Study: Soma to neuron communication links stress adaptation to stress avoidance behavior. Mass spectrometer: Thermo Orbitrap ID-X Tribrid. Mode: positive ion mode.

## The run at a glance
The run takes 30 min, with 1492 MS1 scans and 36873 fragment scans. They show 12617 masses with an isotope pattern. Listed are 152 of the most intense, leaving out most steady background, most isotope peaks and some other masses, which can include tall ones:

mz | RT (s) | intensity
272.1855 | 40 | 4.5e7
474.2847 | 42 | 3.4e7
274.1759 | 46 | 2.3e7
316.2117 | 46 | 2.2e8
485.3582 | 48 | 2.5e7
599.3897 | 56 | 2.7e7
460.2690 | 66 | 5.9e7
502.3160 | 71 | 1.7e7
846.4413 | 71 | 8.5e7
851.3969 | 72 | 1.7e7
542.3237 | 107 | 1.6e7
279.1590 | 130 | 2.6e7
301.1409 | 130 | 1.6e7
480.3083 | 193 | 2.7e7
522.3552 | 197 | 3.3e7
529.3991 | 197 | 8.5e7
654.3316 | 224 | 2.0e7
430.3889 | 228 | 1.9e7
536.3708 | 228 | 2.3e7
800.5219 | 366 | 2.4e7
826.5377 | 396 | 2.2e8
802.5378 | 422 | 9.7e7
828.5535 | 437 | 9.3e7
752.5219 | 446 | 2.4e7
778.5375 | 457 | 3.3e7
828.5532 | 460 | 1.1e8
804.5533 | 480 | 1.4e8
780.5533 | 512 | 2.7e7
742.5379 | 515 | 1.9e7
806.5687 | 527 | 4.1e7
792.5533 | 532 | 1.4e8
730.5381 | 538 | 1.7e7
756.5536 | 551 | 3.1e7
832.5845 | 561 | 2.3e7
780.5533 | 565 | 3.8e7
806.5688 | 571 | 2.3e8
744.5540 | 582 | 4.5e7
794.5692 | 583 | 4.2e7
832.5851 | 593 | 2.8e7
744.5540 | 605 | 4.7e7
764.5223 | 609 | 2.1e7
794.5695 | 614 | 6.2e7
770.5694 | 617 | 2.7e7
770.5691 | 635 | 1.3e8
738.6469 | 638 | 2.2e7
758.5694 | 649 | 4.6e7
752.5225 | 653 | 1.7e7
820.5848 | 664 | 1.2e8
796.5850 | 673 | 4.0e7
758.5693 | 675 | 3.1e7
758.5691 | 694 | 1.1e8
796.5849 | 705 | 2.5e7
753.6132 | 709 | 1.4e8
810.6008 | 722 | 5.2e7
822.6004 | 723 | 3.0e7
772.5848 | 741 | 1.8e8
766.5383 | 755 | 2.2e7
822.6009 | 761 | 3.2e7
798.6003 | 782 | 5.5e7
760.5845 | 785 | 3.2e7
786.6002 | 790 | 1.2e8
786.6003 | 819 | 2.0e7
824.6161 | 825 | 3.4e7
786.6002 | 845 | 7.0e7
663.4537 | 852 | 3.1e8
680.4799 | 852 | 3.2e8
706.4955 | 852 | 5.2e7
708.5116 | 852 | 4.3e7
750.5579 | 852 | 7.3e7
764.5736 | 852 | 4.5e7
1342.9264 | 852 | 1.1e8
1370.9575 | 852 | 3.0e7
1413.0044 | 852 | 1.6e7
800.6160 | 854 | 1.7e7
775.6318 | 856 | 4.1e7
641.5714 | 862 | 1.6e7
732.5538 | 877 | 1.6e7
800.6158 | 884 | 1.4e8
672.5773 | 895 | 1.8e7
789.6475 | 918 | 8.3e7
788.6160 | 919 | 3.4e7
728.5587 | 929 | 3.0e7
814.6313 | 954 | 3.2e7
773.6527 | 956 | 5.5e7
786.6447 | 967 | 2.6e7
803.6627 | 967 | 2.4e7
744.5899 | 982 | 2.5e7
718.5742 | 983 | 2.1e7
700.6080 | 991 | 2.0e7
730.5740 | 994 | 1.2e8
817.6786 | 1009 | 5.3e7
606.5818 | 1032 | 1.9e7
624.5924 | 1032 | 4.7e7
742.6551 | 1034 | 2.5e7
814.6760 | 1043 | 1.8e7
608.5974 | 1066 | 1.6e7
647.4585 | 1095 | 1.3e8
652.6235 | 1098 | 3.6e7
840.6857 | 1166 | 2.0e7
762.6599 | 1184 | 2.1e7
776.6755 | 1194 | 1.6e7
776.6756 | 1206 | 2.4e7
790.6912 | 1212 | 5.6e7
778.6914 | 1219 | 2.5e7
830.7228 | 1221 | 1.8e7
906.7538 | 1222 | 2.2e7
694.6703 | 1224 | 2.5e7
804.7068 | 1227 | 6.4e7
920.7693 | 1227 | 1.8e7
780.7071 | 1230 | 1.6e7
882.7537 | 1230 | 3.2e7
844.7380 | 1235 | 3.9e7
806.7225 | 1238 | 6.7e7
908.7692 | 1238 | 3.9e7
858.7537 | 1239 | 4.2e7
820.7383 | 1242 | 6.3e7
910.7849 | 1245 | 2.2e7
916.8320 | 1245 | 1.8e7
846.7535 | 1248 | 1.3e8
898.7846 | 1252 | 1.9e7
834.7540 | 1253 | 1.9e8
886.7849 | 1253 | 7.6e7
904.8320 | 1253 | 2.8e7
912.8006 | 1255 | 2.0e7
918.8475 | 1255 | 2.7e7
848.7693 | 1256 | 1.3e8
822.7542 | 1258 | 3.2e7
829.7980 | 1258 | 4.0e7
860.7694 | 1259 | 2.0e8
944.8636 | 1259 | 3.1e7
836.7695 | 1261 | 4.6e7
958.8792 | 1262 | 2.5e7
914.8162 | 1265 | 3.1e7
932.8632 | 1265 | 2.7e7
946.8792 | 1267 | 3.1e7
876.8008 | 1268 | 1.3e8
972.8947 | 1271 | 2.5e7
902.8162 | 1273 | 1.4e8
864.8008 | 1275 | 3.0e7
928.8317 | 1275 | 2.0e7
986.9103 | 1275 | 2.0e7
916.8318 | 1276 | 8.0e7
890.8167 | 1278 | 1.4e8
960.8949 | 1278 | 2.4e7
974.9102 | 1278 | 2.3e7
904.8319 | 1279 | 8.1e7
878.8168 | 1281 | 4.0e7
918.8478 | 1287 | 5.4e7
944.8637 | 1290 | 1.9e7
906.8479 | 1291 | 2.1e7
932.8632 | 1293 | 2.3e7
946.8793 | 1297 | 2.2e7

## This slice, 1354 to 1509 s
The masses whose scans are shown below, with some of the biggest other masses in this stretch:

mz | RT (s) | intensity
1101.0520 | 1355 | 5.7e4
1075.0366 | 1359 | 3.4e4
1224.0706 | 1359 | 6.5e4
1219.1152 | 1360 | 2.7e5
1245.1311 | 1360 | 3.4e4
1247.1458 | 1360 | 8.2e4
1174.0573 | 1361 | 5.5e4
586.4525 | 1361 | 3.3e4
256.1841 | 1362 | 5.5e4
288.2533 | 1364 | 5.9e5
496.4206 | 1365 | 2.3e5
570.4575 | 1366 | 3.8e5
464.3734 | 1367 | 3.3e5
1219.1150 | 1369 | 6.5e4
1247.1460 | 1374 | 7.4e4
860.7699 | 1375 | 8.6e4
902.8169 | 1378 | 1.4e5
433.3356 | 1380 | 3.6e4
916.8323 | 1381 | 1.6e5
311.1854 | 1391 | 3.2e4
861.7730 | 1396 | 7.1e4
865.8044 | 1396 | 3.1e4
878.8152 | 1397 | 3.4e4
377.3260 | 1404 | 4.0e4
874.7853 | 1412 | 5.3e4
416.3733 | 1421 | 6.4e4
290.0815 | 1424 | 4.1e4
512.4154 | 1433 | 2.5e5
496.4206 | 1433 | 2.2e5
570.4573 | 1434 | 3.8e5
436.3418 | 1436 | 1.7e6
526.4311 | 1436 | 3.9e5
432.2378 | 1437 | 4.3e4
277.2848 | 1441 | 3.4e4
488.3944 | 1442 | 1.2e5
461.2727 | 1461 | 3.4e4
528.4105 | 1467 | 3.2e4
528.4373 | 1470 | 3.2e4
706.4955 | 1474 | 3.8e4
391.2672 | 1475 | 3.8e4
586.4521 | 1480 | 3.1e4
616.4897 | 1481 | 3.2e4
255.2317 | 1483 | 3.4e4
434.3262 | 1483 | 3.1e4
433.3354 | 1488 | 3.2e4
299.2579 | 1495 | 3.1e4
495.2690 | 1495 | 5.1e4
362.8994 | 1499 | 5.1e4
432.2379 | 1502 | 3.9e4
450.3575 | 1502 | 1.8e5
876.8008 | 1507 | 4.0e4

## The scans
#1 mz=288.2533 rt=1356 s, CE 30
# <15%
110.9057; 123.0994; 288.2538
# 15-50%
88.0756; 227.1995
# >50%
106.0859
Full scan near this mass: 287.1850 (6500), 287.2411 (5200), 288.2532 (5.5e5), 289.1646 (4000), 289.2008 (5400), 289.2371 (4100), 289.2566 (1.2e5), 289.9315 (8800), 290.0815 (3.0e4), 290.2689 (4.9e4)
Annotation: [M+H]+ of C16H33NO3: Lauryl diethanolamide, CCCCCCCCCCCC(=O)N(CCO)CCO, or an isomer much like it. Confidence 0.99.
Ranked candidates for C16H33NO3 [M+H]+:
- Lauryl diethanolamide, CCCCCCCCCCCC(=O)N(CCO)CCO: 0.16
- not listed: 0.84
Peak assignments:
- 88.0756: C4H10NO+
- 106.0859: C4H12NO2+
- 227.1995: C14H27O2+
- 288.2538: C16H34NO3+ (precursor)

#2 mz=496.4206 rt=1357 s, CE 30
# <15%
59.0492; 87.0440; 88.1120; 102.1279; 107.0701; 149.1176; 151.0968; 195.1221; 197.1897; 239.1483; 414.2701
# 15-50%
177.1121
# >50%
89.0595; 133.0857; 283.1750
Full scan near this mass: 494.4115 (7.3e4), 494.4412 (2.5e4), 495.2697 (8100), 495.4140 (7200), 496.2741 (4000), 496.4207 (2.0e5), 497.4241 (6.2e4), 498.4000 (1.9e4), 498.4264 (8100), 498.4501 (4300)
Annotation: Ion C26H58NO7+, likely [M+NH4]+ of C26H54O7; structure open. Confidence 0.91. Class: Organooxygen compounds.
Peak assignments:
- 195.1221: C8H19O5+
- 239.1483: C10H23O6+
- 283.1750: C12H27O7+

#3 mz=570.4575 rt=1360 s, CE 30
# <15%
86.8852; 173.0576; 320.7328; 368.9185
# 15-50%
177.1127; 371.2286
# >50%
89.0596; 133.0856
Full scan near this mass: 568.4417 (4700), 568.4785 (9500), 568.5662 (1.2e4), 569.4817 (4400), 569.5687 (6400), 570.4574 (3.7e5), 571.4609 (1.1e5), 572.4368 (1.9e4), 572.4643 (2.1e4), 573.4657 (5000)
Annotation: Ion C29H64NO9+, likely [M+NH4]+ of C29H60O9; structure open. Confidence 0.94. Class: Organooxygen compounds.
Ranked candidates for C29H60O9 [M+NH4]+:
- CCCCCCCCCCCC(C)OCCOCCOCCOCCOCCOCCOCCOCCO: 0.26
- CCCCCCCCCCCCCOCCOCCOCCOCCOCCOCCOCCOCCO: 0.14
- CCCCCCCCCCC(CC)OCCOCCOCCOCCOCCOCCOCCOCCO (in silico): 0.04
- CCCCCCC(CCCCCC)OCCOCCOCCOCCOCCOCCOCCOCCO (in silico): 0.03
- not listed: 0.53
Peak assignments:
- 89.0596: C4H9O2+
- 133.0856: C6H13O3+
- 177.1127: C8H17O4+

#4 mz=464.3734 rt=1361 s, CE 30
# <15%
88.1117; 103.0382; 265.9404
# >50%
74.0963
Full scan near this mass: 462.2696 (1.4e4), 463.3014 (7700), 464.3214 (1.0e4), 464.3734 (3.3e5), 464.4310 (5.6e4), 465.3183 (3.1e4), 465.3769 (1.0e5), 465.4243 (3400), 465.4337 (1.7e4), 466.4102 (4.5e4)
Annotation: Composition C28H50NO4+; not identified further. Confidence 0.93.
Peak assignments:
- 74.0963: C4H12N+
- 88.1117: C5H14N+
- 103.0382: C4H7O3+

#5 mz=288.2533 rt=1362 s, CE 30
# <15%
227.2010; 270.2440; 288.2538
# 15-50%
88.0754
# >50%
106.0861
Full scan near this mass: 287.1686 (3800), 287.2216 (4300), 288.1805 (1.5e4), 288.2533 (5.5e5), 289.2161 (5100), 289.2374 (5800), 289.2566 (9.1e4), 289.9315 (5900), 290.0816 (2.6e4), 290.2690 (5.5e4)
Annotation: [M+H]+ of C16H33NO3: Lauryl diethanolamide, CCCCCCCCCCCC(=O)N(CCO)CCO, or an isomer much like it. Confidence 0.99.
Ranked candidates for C16H33NO3 [M+H]+:
- Lauryl diethanolamide, CCCCCCCCCCCC(=O)N(CCO)CCO: 0.16
- not listed: 0.84
Peak assignments:
- 88.0754: C4H10NO+
- 106.0861: C4H12NO2+
- 227.2010: C14H27O2+
- 288.2538: C16H34NO3+ (precursor)

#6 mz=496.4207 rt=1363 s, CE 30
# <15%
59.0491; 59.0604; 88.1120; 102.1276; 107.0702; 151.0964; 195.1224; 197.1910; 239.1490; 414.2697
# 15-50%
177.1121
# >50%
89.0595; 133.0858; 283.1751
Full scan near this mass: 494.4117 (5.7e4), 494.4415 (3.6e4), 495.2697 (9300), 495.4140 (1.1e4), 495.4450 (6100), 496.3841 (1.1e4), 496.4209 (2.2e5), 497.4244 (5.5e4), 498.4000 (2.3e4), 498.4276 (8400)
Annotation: Ion C26H58NO7+, likely [M+NH4]+ of C26H54O7; structure open. Confidence 0.91. Class: Organooxygen compounds.
Peak assignments:
- 59.0491: C3H7O+
- 195.1224: C8H19O5+
- 239.1490: C10H23O6+
- 283.1751: C12H27O7+

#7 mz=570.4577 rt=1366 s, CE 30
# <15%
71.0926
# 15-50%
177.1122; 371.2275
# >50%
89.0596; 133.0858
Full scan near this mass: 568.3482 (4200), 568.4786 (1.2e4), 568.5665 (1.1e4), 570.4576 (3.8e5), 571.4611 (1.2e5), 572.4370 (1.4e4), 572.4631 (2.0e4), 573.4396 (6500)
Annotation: Ion C29H64NO9+, likely [M+NH4]+ of C29H60O9; structure open. Confidence 0.96.
Ranked candidates for C29H60O9 [M+NH4]+:
- CCCCCCCCCCCC(C)OCCOCCOCCOCCOCCOCCOCCOCCO: 0.26
- CCCCCCCCCCCCCOCCOCCOCCOCCOCCOCCOCCOCCO: 0.14
- CCCCCCCCCCC(CC)OCCOCCOCCOCCOCCOCCOCCOCCO (in silico): 0.04
- CCCCCCC(CCCCCC)OCCOCCOCCOCCOCCOCCOCCOCCO (in silico): 0.03
- not listed: 0.53
Peak assignments:
- 89.0596: C4H9O2+
- 133.0858: C6H13O3+
- 177.1122: C8H17O4+
- 371.2275: C16H35O9+

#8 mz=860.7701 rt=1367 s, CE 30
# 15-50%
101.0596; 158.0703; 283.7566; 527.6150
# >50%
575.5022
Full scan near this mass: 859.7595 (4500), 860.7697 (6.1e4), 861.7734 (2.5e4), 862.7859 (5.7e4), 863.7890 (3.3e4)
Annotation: Lipid: TG 51:3 (C54H98O6, [M+NH4]+).
Peak assignments:
- 101.0596: C5H9O2+
- 575.5022: C37H67O4+

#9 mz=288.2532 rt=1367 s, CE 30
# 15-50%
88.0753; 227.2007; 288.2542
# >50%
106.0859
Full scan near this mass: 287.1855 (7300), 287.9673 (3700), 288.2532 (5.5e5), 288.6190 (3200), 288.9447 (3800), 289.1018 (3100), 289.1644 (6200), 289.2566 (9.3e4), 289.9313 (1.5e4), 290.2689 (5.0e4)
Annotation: [M+H]+ of C16H33NO3: Lauryl diethanolamide, CCCCCCCCCCCC(=O)N(CCO)CCO, or an isomer much like it. Confidence 0.99. Class: Fatty Acyls.
Ranked candidates for C16H33NO3 [M+H]+:
- Lauryl diethanolamide, CCCCCCCCCCCC(=O)N(CCO)CCO: 0.16
- not listed: 0.84
Peak assignments:
- 88.0753: C4H10NO+
- 106.0859: C4H12NO2+
- 227.2007: C14H27O2+
- 288.2542: C16H34NO3+ (precursor)

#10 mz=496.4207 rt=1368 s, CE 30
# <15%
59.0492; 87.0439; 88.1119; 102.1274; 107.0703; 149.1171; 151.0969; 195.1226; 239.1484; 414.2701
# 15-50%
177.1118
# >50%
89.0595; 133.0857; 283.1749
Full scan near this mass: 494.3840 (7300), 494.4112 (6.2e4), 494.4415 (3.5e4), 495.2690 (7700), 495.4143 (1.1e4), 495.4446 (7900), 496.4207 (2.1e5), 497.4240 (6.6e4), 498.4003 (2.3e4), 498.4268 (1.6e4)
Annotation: Ion C26H58NO7+, likely [M+NH4]+ of C26H54O7; structure open. Confidence 0.91. Class: Organooxygen compounds.
Peak assignments:
- 195.1226: C8H19O5+
- 239.1484: C10H23O6+
- 283.1749: C12H27O7+

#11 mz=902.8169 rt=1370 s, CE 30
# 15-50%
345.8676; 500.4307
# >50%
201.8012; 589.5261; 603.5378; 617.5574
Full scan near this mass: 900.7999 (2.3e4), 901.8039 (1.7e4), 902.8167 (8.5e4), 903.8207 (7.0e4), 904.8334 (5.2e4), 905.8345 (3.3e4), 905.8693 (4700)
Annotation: Composition C57H108NO6+; not identified further. Confidence 0.99. Class: Glycerolipids.
Peak assignments:
- 500.4307: C29H58NO5+

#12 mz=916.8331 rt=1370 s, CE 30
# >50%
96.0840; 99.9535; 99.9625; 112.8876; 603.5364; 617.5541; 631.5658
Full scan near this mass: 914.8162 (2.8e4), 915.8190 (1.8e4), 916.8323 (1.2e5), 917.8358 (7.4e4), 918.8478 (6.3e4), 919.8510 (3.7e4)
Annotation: [M+NH4]+ of TG 55:3, C58H106O6 (rule-based lipid annotation).
Peak assignments:
- 631.5658: C41H75O4+

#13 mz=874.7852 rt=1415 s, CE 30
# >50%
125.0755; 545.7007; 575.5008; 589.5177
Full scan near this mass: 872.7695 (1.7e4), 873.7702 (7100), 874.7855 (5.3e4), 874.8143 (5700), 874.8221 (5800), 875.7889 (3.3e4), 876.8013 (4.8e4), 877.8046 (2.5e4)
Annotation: Ion C55H104NO6+, likely [M+NH4]+ of C55H100O6; structure open. Confidence 0.92. Class: Glycerolipids.
Peak assignments:
- 575.5008: C37H67O4+
- 589.5177: C38H69O4+

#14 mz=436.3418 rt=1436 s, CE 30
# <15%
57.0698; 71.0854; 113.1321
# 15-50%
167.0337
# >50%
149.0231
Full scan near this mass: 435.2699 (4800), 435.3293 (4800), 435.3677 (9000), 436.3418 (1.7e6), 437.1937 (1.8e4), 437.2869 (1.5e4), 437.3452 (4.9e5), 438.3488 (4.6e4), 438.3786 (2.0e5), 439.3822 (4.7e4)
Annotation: Ion C26H46NO4+, likely [M+NH4]+ of C26H42O4; structure open. Confidence 0.96. Class: Benzene and substituted derivatives.
Peak assignments:
- 57.0698: C4H9+
- 71.0854: C5H11+
- 149.0231: C8H5O3+
- 167.0337: C8H7O4+

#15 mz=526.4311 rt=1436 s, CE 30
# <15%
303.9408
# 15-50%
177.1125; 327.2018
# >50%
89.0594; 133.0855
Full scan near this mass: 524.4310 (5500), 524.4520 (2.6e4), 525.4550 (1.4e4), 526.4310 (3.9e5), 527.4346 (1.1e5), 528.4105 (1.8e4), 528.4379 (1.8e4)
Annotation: Ion C27H60NO8+, likely [M+NH4]+ of C27H56O8; structure open. Confidence 0.98.
Ranked candidates for C27H56O8 [M+NH4]+:
- CCCCCCCCCCCCCOCCOCCOCCOCCOCCOCCOCCO: 0.19
- CCCCCCCCCCCC(C)OCCOCCOCCOCCOCCOCCOCCO (in silico): 0.10
- not listed: 0.71

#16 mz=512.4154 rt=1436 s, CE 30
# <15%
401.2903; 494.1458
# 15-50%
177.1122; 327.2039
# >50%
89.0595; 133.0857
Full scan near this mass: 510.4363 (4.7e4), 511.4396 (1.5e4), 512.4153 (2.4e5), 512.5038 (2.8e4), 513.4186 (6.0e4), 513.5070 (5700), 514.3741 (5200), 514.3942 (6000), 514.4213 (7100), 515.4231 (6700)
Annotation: Ion C26H58NO8+, likely [M+NH4]+ of C26H54O8; structure open. Confidence 0.96. Class: Organooxygen compounds.
Peak assignments:
- 89.0595: C4H9O2+
- 133.0857: C6H13O3+
- 177.1122: C8H17O4+

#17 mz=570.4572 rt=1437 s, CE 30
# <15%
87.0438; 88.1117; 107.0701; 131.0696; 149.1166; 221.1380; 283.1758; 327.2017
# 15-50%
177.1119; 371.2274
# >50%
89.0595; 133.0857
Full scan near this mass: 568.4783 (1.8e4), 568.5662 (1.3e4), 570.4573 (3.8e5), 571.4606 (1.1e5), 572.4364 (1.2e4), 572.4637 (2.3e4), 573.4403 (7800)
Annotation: Ion C29H64NO9+, likely [M+NH4]+ of C29H60O9; structure open. Confidence 0.96.
Ranked candidates for C29H60O9 [M+NH4]+:
- CCCCCCCCCCCC(C)OCCOCCOCCOCCOCCOCCOCCOCCO: 0.26
- CCCCCCCCCCCCCOCCOCCOCCOCCOCCOCCOCCOCCO: 0.14
- CCCCCCCCCCC(CC)OCCOCCOCCOCCOCCOCCOCCOCCO (in silico): 0.04
- CCCCCCC(CCCCCC)OCCOCCOCCOCCOCCOCCOCCOCCO (in silico): 0.03
- not listed: 0.53
Peak assignments:
- 87.0438: C4H7O2+
- 89.0595: C4H9O2+
- 133.0857: C6H13O3+
- 177.1119: C8H17O4+
- 327.2017: C14H31O8+
- 371.2274: C16H35O9+

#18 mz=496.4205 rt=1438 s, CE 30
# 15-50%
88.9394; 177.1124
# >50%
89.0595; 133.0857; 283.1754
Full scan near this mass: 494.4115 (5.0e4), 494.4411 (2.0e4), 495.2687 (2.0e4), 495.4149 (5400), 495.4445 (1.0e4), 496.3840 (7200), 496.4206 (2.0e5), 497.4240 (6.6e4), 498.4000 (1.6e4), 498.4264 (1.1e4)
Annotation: Ion C26H58NO7+, likely [M+NH4]+ of C26H54O7; structure open. Confidence 0.91. Class: Organooxygen compounds.
Peak assignments:
- 283.1754: C12H27O7+

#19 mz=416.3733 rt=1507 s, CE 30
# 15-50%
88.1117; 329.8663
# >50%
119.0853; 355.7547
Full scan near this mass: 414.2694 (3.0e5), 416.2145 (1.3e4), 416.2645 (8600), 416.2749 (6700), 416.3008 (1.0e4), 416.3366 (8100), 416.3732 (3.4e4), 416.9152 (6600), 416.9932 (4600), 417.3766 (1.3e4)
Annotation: Composition C24H50NO4+; not identified further. Confidence 0.95.
Peak assignments:
- 88.1117: C5H14N+
- 119.0853: C9H11+

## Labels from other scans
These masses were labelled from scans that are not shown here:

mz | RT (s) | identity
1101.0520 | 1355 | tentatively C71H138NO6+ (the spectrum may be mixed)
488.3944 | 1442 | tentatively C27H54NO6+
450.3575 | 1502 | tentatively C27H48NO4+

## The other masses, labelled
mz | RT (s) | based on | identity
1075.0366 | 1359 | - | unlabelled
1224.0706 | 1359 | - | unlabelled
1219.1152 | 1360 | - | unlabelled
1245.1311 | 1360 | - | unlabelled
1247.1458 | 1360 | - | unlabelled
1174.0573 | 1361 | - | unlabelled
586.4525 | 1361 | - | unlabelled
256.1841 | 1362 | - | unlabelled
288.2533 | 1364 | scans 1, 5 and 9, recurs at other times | Lauryl diethanolamide or an isomer, C16H33NO3 [M+H]+, usually a lab contaminant (perhaps background, or a peak's tail)
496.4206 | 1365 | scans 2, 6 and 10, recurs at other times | probably C26H54O7 [M+NH4]+ (perhaps background, or a peak's tail)
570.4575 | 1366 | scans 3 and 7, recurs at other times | probably C29H60O9 [M+NH4]+ (perhaps background, or a peak's tail)
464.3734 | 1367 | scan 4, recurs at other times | C28H50NO4+ (perhaps background, or a peak's tail)
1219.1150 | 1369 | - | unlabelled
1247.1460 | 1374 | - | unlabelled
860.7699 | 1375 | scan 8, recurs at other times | TG 51:3, C54H98O6 [M+NH4]+ (perhaps background, or a peak's tail)
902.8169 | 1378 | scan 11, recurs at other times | C57H108NO6+ (perhaps background, or a peak's tail)
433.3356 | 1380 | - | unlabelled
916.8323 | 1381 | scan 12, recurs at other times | TG 55:3, C58H106O6 [M+NH4]+ (perhaps background, or a peak's tail)
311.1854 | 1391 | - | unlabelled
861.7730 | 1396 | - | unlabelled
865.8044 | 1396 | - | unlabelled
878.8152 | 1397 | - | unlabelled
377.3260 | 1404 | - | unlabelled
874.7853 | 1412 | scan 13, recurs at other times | probably C55H100O6 [M+NH4]+ (perhaps background, or a peak's tail)
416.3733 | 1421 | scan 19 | C24H50NO4+
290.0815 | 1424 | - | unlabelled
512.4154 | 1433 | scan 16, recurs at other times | probably C26H54O8 [M+NH4]+ (perhaps background, or a peak's tail)
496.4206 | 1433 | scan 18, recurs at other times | probably C26H54O7 [M+NH4]+ (perhaps background, or a peak's tail)
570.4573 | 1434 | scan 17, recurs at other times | probably C29H60O9 [M+NH4]+ (perhaps background, or a peak's tail)
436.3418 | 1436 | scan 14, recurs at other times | probably C26H42O4 [M+NH4]+ (perhaps background, or a peak's tail)
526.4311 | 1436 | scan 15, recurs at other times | probably C27H56O8 [M+NH4]+ (perhaps background, or a peak's tail)
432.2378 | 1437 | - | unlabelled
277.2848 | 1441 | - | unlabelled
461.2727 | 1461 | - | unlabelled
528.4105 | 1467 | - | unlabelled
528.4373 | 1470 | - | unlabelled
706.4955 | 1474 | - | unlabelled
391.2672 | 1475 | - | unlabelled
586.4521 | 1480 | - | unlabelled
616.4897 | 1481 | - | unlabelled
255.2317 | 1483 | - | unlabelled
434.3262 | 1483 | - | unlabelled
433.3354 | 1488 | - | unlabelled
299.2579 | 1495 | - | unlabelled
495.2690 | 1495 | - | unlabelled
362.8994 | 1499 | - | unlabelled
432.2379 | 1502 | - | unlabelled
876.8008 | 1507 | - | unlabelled